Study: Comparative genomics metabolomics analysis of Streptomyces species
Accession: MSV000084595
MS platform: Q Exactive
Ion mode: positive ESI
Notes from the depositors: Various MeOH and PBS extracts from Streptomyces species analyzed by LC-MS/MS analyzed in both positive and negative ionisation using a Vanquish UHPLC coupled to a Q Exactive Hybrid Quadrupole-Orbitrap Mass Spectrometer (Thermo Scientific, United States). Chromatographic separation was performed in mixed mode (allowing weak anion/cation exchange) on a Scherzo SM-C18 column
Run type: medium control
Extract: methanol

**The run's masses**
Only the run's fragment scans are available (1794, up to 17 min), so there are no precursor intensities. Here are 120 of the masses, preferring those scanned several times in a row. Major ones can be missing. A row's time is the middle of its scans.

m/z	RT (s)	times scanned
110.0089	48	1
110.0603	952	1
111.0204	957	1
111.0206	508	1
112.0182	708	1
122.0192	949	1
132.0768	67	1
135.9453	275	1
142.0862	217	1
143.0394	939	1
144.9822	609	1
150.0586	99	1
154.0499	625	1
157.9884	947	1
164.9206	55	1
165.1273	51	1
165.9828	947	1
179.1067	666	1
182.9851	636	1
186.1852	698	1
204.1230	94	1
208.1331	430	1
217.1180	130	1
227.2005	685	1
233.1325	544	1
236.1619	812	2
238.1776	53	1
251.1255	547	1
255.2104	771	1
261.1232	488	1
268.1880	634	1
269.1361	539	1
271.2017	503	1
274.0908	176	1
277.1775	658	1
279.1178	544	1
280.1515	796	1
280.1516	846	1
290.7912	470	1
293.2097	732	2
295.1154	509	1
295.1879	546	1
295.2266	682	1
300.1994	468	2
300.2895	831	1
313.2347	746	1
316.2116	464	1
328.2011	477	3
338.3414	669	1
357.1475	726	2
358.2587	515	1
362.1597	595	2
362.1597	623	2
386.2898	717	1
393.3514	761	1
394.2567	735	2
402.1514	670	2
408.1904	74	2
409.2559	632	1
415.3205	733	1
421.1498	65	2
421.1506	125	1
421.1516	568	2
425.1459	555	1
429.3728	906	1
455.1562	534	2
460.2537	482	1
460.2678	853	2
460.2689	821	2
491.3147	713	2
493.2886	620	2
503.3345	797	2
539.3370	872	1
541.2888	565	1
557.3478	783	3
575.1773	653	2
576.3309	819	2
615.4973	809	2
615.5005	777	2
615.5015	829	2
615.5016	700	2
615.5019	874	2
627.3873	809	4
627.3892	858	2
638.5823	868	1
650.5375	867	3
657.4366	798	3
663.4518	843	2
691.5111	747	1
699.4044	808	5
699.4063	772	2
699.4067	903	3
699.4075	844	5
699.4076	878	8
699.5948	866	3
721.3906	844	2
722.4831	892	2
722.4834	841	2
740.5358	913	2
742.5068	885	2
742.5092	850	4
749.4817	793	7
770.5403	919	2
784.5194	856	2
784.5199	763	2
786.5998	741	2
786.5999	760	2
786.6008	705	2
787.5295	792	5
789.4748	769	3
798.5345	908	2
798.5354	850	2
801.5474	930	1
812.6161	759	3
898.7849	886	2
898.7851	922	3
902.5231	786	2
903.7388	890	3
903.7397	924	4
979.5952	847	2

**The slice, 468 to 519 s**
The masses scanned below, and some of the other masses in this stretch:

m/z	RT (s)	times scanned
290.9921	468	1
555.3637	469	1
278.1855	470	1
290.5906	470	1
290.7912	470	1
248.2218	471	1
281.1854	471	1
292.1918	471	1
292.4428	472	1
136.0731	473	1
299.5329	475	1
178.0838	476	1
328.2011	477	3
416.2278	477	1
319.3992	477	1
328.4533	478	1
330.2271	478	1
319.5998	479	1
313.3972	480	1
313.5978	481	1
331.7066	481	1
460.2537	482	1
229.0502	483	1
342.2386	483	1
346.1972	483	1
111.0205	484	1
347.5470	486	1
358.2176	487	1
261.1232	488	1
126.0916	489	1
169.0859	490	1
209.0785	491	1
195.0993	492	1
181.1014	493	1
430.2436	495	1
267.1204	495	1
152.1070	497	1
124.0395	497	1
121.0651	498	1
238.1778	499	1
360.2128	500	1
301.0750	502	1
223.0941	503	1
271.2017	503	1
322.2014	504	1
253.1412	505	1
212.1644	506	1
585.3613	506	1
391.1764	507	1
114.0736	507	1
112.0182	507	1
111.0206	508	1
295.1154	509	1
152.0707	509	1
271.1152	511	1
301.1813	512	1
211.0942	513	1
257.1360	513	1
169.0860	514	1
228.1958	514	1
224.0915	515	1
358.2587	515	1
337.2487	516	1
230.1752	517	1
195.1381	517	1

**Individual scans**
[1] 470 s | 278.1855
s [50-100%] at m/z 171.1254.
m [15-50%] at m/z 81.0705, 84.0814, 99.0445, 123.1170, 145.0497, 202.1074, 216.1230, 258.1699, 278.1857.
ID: Small ions: 123.1170 C9H15+, 99.0445 C5H7O2+, 84.0814 C5H10N+, 81.0705 C6H9+. Formula: undetermined. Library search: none.

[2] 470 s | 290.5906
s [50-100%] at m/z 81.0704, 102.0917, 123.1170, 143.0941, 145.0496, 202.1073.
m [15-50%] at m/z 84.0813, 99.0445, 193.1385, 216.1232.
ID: Small ions: 84.0813 C5H10N+, 81.0704 C6H9+. Formula: undetermined. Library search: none.

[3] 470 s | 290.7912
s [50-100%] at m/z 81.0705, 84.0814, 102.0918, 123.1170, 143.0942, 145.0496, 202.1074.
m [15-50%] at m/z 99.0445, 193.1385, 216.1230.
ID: Small ions: 84.0814 C5H10N+, 81.0705 C6H9+. Formula: undetermined. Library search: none.

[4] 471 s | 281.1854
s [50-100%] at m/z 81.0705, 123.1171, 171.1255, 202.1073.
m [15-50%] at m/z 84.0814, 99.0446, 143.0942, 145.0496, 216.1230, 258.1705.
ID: Ion formula probably C15H25N2O3+. This spectrum alone may not be enough to confirm it. Confidence 0.55.
Fragment ions:
  81.0705 C6H9+
  84.0814 C5H10N+ loss of C10H15NO3
  99.0446 C5H7O2+ loss of C10H18N2O
  123.1171 C9H15+ loss of C6H10N2O3

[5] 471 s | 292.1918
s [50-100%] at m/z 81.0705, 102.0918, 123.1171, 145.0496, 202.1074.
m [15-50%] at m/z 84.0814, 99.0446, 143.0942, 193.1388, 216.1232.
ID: Small ions: 123.1171 C9H15+, 102.0918 C5H12NO+, 99.0446 C5H7O2+, 84.0814 C5H10N+, 81.0705 C6H9+. Formula: undetermined. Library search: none.

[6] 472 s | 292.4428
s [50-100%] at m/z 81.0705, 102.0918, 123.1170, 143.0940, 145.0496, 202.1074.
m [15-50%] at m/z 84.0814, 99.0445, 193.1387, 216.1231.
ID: Small ions: 84.0814 C5H10N+, 81.0705 C6H9+. Formula: undetermined. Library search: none.

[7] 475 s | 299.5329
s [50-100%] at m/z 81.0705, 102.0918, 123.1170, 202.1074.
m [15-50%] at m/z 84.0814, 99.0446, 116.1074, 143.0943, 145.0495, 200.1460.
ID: Small ions: 99.0446 C5H7O2+, 84.0814 C5H10N+, 81.0705 C6H9+. Formula: undetermined. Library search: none.

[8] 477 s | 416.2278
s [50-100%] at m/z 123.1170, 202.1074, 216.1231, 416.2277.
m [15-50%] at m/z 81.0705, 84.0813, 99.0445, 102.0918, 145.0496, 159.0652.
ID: Ion C20H34NO8+, likely [M+H]+ of C20H33NO8; structure open. Confidence 0.95.
Fragment ions:
  81.0705 C6H9+
  84.0813 C5H10N+
  99.0445 C5H7O2+
  102.0918 C5H12NO+
  123.1170 C9H15+
  145.0496 C6H9O4+
  159.0652 C7H11O4+
  202.1074 C9H16NO4+
  216.1231 C10H18NO4+
  416.2277 C20H34NO8+ precursor

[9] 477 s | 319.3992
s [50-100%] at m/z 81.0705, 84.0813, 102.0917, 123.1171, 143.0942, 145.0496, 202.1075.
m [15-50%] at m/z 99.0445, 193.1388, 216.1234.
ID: Small ions: 102.0917 C5H12NO+, 99.0445 C5H7O2+, 84.0813 C5H10N+, 81.0705 C6H9+. Formula: undetermined. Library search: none.

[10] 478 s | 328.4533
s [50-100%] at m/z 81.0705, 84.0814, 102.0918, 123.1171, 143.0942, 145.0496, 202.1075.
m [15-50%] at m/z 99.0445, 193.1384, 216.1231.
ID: Small ions: 123.1171 C9H15+, 102.0918 C5H12NO+, 99.0445 C5H7O2+, 84.0814 C5H10N+, 81.0705 C6H9+. Formula: undetermined. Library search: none.

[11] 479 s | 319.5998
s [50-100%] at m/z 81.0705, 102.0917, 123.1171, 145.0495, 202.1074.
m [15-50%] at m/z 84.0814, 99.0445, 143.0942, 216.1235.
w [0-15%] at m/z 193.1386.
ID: Small ions: 102.0917 C5H12NO+, 99.0445 C5H7O2+, 84.0814 C5H10N+, 81.0705 C6H9+. Formula: undetermined. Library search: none.

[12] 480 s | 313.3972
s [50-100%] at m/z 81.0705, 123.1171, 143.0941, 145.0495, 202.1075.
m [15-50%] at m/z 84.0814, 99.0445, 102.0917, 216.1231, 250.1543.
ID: Small ions: 102.0917 C5H12NO+, 99.0445 C5H7O2+, 84.0814 C5H10N+, 81.0705 C6H9+. Formula: undetermined. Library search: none.

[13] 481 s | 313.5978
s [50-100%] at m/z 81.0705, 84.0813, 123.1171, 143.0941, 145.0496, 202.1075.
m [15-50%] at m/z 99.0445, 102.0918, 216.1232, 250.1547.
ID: Small ions: 102.0918 C5H12NO+, 99.0445 C5H7O2+, 84.0813 C5H10N+, 81.0705 C6H9+. Formula: undetermined. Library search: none.

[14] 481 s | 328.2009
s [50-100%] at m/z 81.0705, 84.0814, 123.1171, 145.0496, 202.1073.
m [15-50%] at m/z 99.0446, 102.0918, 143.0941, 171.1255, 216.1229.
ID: Small ions: 123.1171 C9H15+, 102.0918 C5H12NO+, 99.0446 C5H7O2+, 84.0814 C5H10N+, 81.0705 C6H9+. Formula: undetermined. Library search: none.

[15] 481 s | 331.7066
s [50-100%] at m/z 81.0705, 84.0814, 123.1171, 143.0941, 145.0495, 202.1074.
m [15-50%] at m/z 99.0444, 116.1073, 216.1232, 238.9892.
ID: Small ions: 123.1171 C9H15+, 116.1073 C6H14NO+, 99.0444 C5H7O2+, 84.0814 C5H10N+, 81.0705 C6H9+. Formula: undetermined. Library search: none.

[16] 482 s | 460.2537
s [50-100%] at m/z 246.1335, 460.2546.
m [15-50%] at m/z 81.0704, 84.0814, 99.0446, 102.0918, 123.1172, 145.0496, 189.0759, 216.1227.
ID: Ion formula probably C22H38NO9+. Confidence 0.87.
Fragment ions:
  81.0704 C6H9+
  84.0814 C5H10N+
  99.0446 C5H7O2+
  102.0918 C5H12NO+
  123.1172 C9H15+
  145.0496 C6H9O4+
  189.0759 C8H13O5+
  216.1227 C10H18NO4+
  246.1335 C11H20NO5+
  460.2546 C22H38NO9+ precursor

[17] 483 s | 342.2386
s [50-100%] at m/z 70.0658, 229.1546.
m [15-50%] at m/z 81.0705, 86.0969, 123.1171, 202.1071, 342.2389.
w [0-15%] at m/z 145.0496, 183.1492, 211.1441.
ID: [M+H]+ of C17H31N3O4; a weak lead is diprotin A, CCC(C)C(N)C(=O)N1CCCC1C(=O)NC(C(=O)O)C(C)CC or something close to it. Confidence 0.58. Class: Carboxylic acids and derivatives.
Fragment ions:
  70.0658 C4H8N+
  81.0705 C6H9+
  86.0969 C5H12N+
  123.1171 C9H15+
  145.0496 C6H9O4+ loss of C11H23N3
  183.1492 C10H19N2O+ loss of C7H13NO3
  202.1071 C9H16NO4+ loss of C8H16N2
  211.1441 C11H19N2O2+ loss of C6H13NO2
  229.1546 C11H21N2O3+ loss of C6H11NO
  342.2389 C17H32N3O4+ precursor

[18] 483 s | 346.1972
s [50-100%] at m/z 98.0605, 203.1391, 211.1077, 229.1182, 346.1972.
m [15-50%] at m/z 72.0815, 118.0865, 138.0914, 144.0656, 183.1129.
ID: Ion C15H28N3O6+, likely [M+H]+ of C15H27N3O6; structure open. Confidence 1.00. Class: Carboxylic acids and derivatives.
Fragment ions:
  72.0815 C4H10N+
  98.0605 C5H8NO+
  118.0865 C5H12NO2+
  138.0914 C8H12NO+
  144.0656 C6H10NO3+
  183.1129 C9H15N2O2+ loss of C6H13NO4
  203.1391 C9H19N2O3+ loss of C6H9NO3
  211.1077 C10H15N2O3+ loss of C5H13NO3
  229.1182 C10H17N2O4+ loss of C5H11NO2
  346.1972 C15H28N3O6+ precursor

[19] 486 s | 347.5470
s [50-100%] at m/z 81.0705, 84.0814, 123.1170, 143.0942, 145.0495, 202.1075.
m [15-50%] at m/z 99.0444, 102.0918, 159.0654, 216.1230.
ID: Small ions: 145.0495 C6H9O4+, 123.1170 C9H15+, 102.0918 C5H12NO+, 99.0444 C5H7O2+, 84.0814 C5H10N+, 81.0705 C6H9+. Formula: undetermined. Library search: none.

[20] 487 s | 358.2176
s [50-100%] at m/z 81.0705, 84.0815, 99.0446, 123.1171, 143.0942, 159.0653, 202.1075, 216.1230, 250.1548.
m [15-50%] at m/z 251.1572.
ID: Small ions: 123.1171 C9H15+, 99.0446 C5H7O2+, 81.0705 C6H9+. Formula: undetermined. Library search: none.

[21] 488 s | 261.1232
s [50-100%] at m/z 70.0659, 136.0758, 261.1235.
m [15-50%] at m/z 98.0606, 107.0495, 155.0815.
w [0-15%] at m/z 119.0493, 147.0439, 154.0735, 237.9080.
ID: [M+H]+, C14H16N2O3, O=C1C(Cc2ccc(O)cc2)N=C(O)C2CCCN12, cyclo(tyrosyl-prolyl) [level 2]. Belongs to Carboxylic acids and derivatives.
Fragment ions:
  70.0659 C4H8N+ pyrrolinium (proline/pyrrolidine immonium)
  98.0606 C5H8NO+ loss of C9H9NO2
  107.0495 C7H7O+ hydroxybenzyl
  119.0493 C8H7O+ loss of C6H10N2O2
  136.0758 C8H10NO+ tyrosine immonium
  147.0439 C9H7O2+ loss of C5H10N2O
  155.0815 C7H11N2O2+ (*C1N=C(O)C2CCCN2C1=O)
  261.1235 C14H17N2O3+ precursor

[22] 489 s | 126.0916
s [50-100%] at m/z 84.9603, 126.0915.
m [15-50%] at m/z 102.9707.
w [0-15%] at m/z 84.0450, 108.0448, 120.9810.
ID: Ion formula probably C7H12NO+. Another ion of the same compound would help confirm this.

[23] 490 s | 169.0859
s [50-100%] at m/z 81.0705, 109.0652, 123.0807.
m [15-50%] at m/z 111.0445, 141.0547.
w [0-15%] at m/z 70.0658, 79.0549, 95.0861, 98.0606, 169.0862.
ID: Best formula C9H12O3 as [M+H]+; not identified further.
Fragment ions:
  79.0549 C6H7+ loss of C3H6O3
  81.0705 C6H9+ loss of C3H4O3
  95.0861 C7H11+ loss of C2H2O3
  109.0652 C7H9O+ loss of C2H4O2
  111.0445 C6H7O2+ loss of C3H6O
  123.0807 C8H11O+ loss of CH2O2
  141.0547 C7H9O3+ loss of C2H4
  169.0862 C9H13O3+ precursor

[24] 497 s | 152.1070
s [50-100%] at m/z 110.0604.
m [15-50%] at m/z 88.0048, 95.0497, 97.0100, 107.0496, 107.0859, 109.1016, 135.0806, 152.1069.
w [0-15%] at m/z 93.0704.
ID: Composition C9H14NO+; not identified further. Confidence 1.00.
Fragment ions:
  93.0704 C7H9+ loss of C2H5NO
  95.0497 C6H7O+ loss of C3H7N
  107.0496 C7H7O+ loss of C2H7N
  107.0859 C8H11+ loss of CH3NO
  109.1016 C8H13+ loss of HNCO
  110.0604 C6H8NO+ loss of C3H6
  135.0806 C9H11O+ loss of NH3
  152.1069 C9H14NO+ precursor

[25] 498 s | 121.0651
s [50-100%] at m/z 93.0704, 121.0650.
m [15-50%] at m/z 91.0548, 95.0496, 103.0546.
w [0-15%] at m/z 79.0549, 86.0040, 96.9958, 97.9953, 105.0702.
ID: Composition C8H9O+; not identified further. Confidence 1.00. Class: Benzene and substituted derivatives.
Fragment ions:
  79.0549 C6H7+ loss of C2H2O
  91.0548 C7H7+ loss of CH2O
  93.0704 C7H9+ loss of CO
  95.0496 C6H7O+ loss of C2H2
  103.0546 C8H7+ loss of H2O
  121.0650 C8H9O+ precursor

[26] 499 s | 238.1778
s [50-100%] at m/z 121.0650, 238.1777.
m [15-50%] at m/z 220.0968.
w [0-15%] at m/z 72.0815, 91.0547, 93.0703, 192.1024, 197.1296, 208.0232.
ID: Formula: undetermined. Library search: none.

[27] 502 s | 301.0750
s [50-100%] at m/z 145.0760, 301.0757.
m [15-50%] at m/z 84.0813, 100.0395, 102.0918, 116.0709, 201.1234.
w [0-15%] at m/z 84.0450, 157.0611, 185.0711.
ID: Small ions: 145.0760 C9H9N2+, 100.0395 C4H6NO2+, 84.0813 C5H10N+, 84.0450 C4H6NO+. Formula: undetermined. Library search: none.

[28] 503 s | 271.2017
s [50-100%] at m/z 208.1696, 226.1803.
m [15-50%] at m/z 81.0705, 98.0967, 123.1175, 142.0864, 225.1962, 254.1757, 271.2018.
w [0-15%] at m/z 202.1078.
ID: Ion C14H27N2O3+, likely [M+H]+ of C14H26N2O3; structure open. Confidence 0.72.
Fragment ions:
  81.0705 C6H9+ loss of C8H18N2O3
  98.0967 C6H12N+ loss of C8H15NO3
  123.1175 C9H15+ loss of C5H12N2O3
  142.0864 C7H12NO2+ loss of C7H15NO
  208.1696 C13H22NO+ loss of CH5NO2
  225.1962 C13H25N2O+ loss of CH2O2
  226.1803 C13H24NO2+ loss of CH3NO
  254.1757 C14H24NO3+ loss of NH3
  271.2018 C14H27N2O3+ precursor

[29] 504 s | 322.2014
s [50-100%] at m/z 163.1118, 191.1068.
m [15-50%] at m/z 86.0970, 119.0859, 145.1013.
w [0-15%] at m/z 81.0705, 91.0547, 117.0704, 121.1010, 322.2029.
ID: [M+H]+ of C18H27NO4; a weak lead is CFA-L-isoleucine, CCC1C=C(C(=O)NC(C(=O)O)C(C)CC)C2CCC(=O)C2C1 or something close to it. Confidence 0.56. Class: Carboxylic acids and derivatives.
Fragment ions:
  81.0705 C6H9+
  86.0970 C5H12N+
  91.0547 C7H7+
  117.0704 C9H9+
  119.0859 C9H11+
  121.1010 C9H13+
  145.1013 C11H13+ loss of C7H15NO4
  163.1118 C11H15O+ loss of C7H13NO3
  191.1068 C12H15O2+ loss of C6H13NO2
  322.2029 C18H28NO4+ precursor

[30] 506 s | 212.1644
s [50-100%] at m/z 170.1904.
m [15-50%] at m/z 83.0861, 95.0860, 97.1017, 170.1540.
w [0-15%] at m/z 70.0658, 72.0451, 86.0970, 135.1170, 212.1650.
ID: Ion formula probably C12H22NO2+. Confidence 0.81.
Fragment ions:
  70.0658 C4H8N+ loss of C8H14O2
  72.0451 C3H6NO+ loss of C9H16O
  83.0861 C6H11+ loss of C6H11NO2
  86.0970 C5H12N+ loss of C7H10O2
  95.0860 C7H11+ loss of C5H11NO2
  97.1017 C7H13+ loss of C5H9NO2
  135.1170 C10H15+ loss of C2H7NO2
  170.1540 C10H20NO+ loss of C2H2O
  212.1650 C12H22NO2+ precursor

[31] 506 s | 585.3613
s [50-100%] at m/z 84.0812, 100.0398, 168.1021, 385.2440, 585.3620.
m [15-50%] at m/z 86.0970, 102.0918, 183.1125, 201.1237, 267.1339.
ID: Ion C27H49N6O8+, likely [M+H]+ of C27H48N6O8; structure open. Confidence 0.98. Class: Macrolactams.
Fragment ions:
  84.0812 C5H10N+
  86.0970 C5H12N+
  100.0398 C4H6NO2+
  102.0918 C5H12NO+
  168.1021 C9H14NO2+
  183.1125 C9H15N2O2+
  201.1237 C9H17N2O3+
  267.1339 C13H19N2O4+
  585.3620 C27H49N6O8+ precursor

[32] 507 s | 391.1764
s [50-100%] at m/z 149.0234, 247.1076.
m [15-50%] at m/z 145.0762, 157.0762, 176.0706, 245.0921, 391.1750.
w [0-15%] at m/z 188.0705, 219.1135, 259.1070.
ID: Ion formula probably C22H23N4O3+. Confidence 0.63.
Fragment ions:
  145.0762 C9H9N2+
  149.0234 C8H5O3+
  157.0762 C10H9N2+
  176.0706 C10H10NO2+
  188.0705 C11H10NO2+
  219.1135 C12H15N2O2+ loss of C10H8N2O
  245.0921 C13H13N2O3+ loss of C9H10N2
  247.1076 C13H15N2O3+ loss of C9H8N2
  391.1750 C22H23N4O3+ precursor

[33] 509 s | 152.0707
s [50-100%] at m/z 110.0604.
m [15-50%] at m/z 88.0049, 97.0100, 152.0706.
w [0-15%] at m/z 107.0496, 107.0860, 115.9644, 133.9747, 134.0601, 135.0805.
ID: [M+H]+ of C8H9NO2; probably Acetaminophen, CC(=O)Nc1ccc(O)cc1 or a near isomer. Confidence 0.71. Class: Phenols.
Fragment ions:
  107.0496 C7H7O+ loss of CH3NO
  110.0604 C6H8NO+ loss of C2H2O
  134.0601 C8H8NO+ loss of H2O
  152.0706 C8H10NO2+ precursor
Possible structures for C8H9NO2 [M+H]+ (probability):
  Acetaminophen, CC(=O)Nc1ccc(O)cc1 (42%)
  other (58%)

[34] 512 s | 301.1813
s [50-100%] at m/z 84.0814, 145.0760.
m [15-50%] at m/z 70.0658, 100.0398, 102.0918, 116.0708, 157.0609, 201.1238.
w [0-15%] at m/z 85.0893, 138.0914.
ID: Small ions: 102.0918 C5H12NO+, 100.0398 C4H6NO2+, 84.0814 C5H10N+. Formula: undetermined. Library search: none.

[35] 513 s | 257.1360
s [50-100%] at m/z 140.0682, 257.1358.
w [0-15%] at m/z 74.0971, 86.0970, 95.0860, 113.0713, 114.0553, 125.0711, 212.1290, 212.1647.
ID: Small ions: 125.0711 C6H9N2O+, 113.0713 C5H9N2O+, 95.0860 C7H11+, 86.0970 C5H12N+. Formula: undetermined. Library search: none.

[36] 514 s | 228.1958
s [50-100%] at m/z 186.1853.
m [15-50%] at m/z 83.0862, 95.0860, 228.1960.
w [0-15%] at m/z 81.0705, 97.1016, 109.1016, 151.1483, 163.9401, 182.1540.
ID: Ion C13H26NO2+, likely [M+H]+ of C13H25NO2; structure open. Confidence 0.83.
Fragment ions:
  81.0705 C6H9+ loss of C7H17NO2
  83.0862 C6H11+ loss of C7H15NO2
  95.0860 C7H11+ loss of C6H15NO2
  97.1016 C7H13+ loss of C6H13NO2
  109.1016 C8H13+ loss of C5H13NO2
  151.1483 C11H19+ loss of C2H7NO2
  182.1540 C11H20NO+ loss of C2H6O
  186.1853 C11H24NO+ loss of C2H2O
  228.1960 C13H26NO2+ precursor

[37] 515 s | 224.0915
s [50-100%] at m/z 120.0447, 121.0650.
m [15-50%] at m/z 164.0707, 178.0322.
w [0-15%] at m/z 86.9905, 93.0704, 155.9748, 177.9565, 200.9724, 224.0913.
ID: Composition C11H14NO4+; not identified further. Confidence 0.96.
Fragment ions:
  93.0704 C7H9+ loss of C4H5NO4
  120.0447 C7H6NO+ loss of C4H8O3
  121.0650 C8H9O+ loss of C3H5NO3
  164.0707 C9H10NO2+ loss of C2H4O2
  224.0913 C11H14NO4+ precursor

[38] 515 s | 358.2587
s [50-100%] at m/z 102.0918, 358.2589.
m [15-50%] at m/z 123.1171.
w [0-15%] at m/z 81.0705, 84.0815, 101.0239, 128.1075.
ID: Ion formula probably C19H36NO5+. Confidence 0.61.
Fragment ions:
  81.0705 C6H9+
  84.0815 C5H10N+
  101.0239 C4H5O3+
  102.0918 C5H12NO+
  123.1171 C9H15+
  128.1075 C7H14NO+
  358.2589 C19H36NO5+ precursor
Possible structures for C19H35NO5 [M+H]+ (probability):
  CCCCOC(=O)CCC(=O)OC1CC(C)(C)N(CCO)C(C)(C)C1 (in silico) (12%)
  other (88%)

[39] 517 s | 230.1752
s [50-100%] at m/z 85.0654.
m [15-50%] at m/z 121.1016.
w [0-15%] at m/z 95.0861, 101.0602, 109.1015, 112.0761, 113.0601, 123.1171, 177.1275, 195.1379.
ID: Composition C12H24NO3+; not identified further. Confidence 1.00.
Fragment ions:
  85.0654 C5H9O+ loss of C7H15NO2
  95.0861 C7H11+ loss of C5H13NO3
  101.0602 C5H9O2+ loss of C7H15NO
  109.1015 C8H13+ loss of C4H11NO3
  113.0601 C6H9O2+ loss of C6H15NO
  121.1016 C9H13+
  123.1171 C9H15+ loss of C3H9NO3
  177.1275 C12H17O+ loss of 2 H2O + NH3
  195.1379 C12H19O2+ loss of H2O + NH3

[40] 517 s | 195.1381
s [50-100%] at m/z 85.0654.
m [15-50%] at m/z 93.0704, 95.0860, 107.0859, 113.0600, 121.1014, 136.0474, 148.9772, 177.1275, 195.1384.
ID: Composition C12H19O2+; not identified further. Confidence 0.98.
Fragment ions:
  85.0654 C5H9O+ loss of C7H10O
  93.0704 C7H9+ loss of C5H10O2
  95.0860 C7H11+ loss of C5H8O2
  107.0859 C8H11+ loss of C4H8O2
  113.0600 C6H9O2+ loss of C6H10
  121.1014 C9H13+ loss of C3H6O2
  177.1275 C12H17O+ loss of H2O
  195.1384 C12H19O2+ precursor

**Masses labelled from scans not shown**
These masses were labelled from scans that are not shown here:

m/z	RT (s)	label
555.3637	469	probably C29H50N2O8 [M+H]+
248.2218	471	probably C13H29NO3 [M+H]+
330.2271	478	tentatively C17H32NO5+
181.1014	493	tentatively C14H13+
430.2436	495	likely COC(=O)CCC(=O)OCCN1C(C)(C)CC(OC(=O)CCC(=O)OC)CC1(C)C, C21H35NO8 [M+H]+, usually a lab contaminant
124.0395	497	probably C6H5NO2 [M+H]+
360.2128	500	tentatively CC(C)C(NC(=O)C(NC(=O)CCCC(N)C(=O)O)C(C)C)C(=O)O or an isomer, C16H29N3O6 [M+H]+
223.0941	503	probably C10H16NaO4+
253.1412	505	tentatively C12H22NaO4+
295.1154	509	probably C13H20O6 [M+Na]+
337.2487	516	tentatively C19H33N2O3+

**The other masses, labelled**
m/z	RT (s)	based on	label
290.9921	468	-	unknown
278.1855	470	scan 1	unknown
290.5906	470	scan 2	unknown
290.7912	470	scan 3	unknown
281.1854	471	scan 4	tentatively C15H25N2O3+
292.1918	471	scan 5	unknown
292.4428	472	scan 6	unknown
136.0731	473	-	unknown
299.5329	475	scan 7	unknown
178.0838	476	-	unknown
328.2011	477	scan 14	unknown
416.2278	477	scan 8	probably C20H33NO8 [M+H]+
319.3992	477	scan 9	unknown
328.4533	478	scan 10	unknown
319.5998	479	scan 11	unknown
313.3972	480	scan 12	unknown
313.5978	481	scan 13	unknown
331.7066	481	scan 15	unknown
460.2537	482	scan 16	tentatively C22H38NO9+
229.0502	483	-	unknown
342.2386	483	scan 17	tentatively diprotin A or an isomer, C17H31N3O4 [M+H]+
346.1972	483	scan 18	probably C15H27N3O6 [M+H]+
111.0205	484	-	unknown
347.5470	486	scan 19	unknown
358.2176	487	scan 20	unknown
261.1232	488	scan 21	putatively cyclo(tyrosyl-prolyl), C14H16N2O3 [M+H]+
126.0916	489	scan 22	tentatively C7H12NO+
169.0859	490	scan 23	probably C9H12O3 [M+H]+
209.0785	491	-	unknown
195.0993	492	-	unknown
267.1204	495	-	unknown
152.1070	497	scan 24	C9H14NO+
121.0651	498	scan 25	C8H9O+
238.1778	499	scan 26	unknown
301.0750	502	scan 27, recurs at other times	unknown (perhaps background, or a peak's tail)
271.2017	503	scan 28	probably C14H26N2O3 [M+H]+
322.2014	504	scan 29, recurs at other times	tentatively CFA-L-isoleucine or an isomer, C18H27NO4 [M+H]+ (perhaps background, or a peak's tail)
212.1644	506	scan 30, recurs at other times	tentatively C12H22NO2+ (perhaps background, or a peak's tail)
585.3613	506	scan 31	probably C27H48N6O8 [M+H]+
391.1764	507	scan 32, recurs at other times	tentatively C22H23N4O3+ (perhaps background, or a peak's tail)
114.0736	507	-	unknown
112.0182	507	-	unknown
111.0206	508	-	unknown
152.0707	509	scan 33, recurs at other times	likely Acetaminophen or an isomer, C8H9NO2 [M+H]+ (perhaps background, or a peak's tail)
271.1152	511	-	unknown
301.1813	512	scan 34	unknown
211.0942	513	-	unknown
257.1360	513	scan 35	unknown
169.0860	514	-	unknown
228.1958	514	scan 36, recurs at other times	probably C13H25NO2 [M+H]+ (perhaps background, or a peak's tail)
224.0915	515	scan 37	C11H14NO4+
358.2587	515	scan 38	tentatively C19H36NO5+
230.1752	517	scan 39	C12H24NO3+
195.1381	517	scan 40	C12H19O2+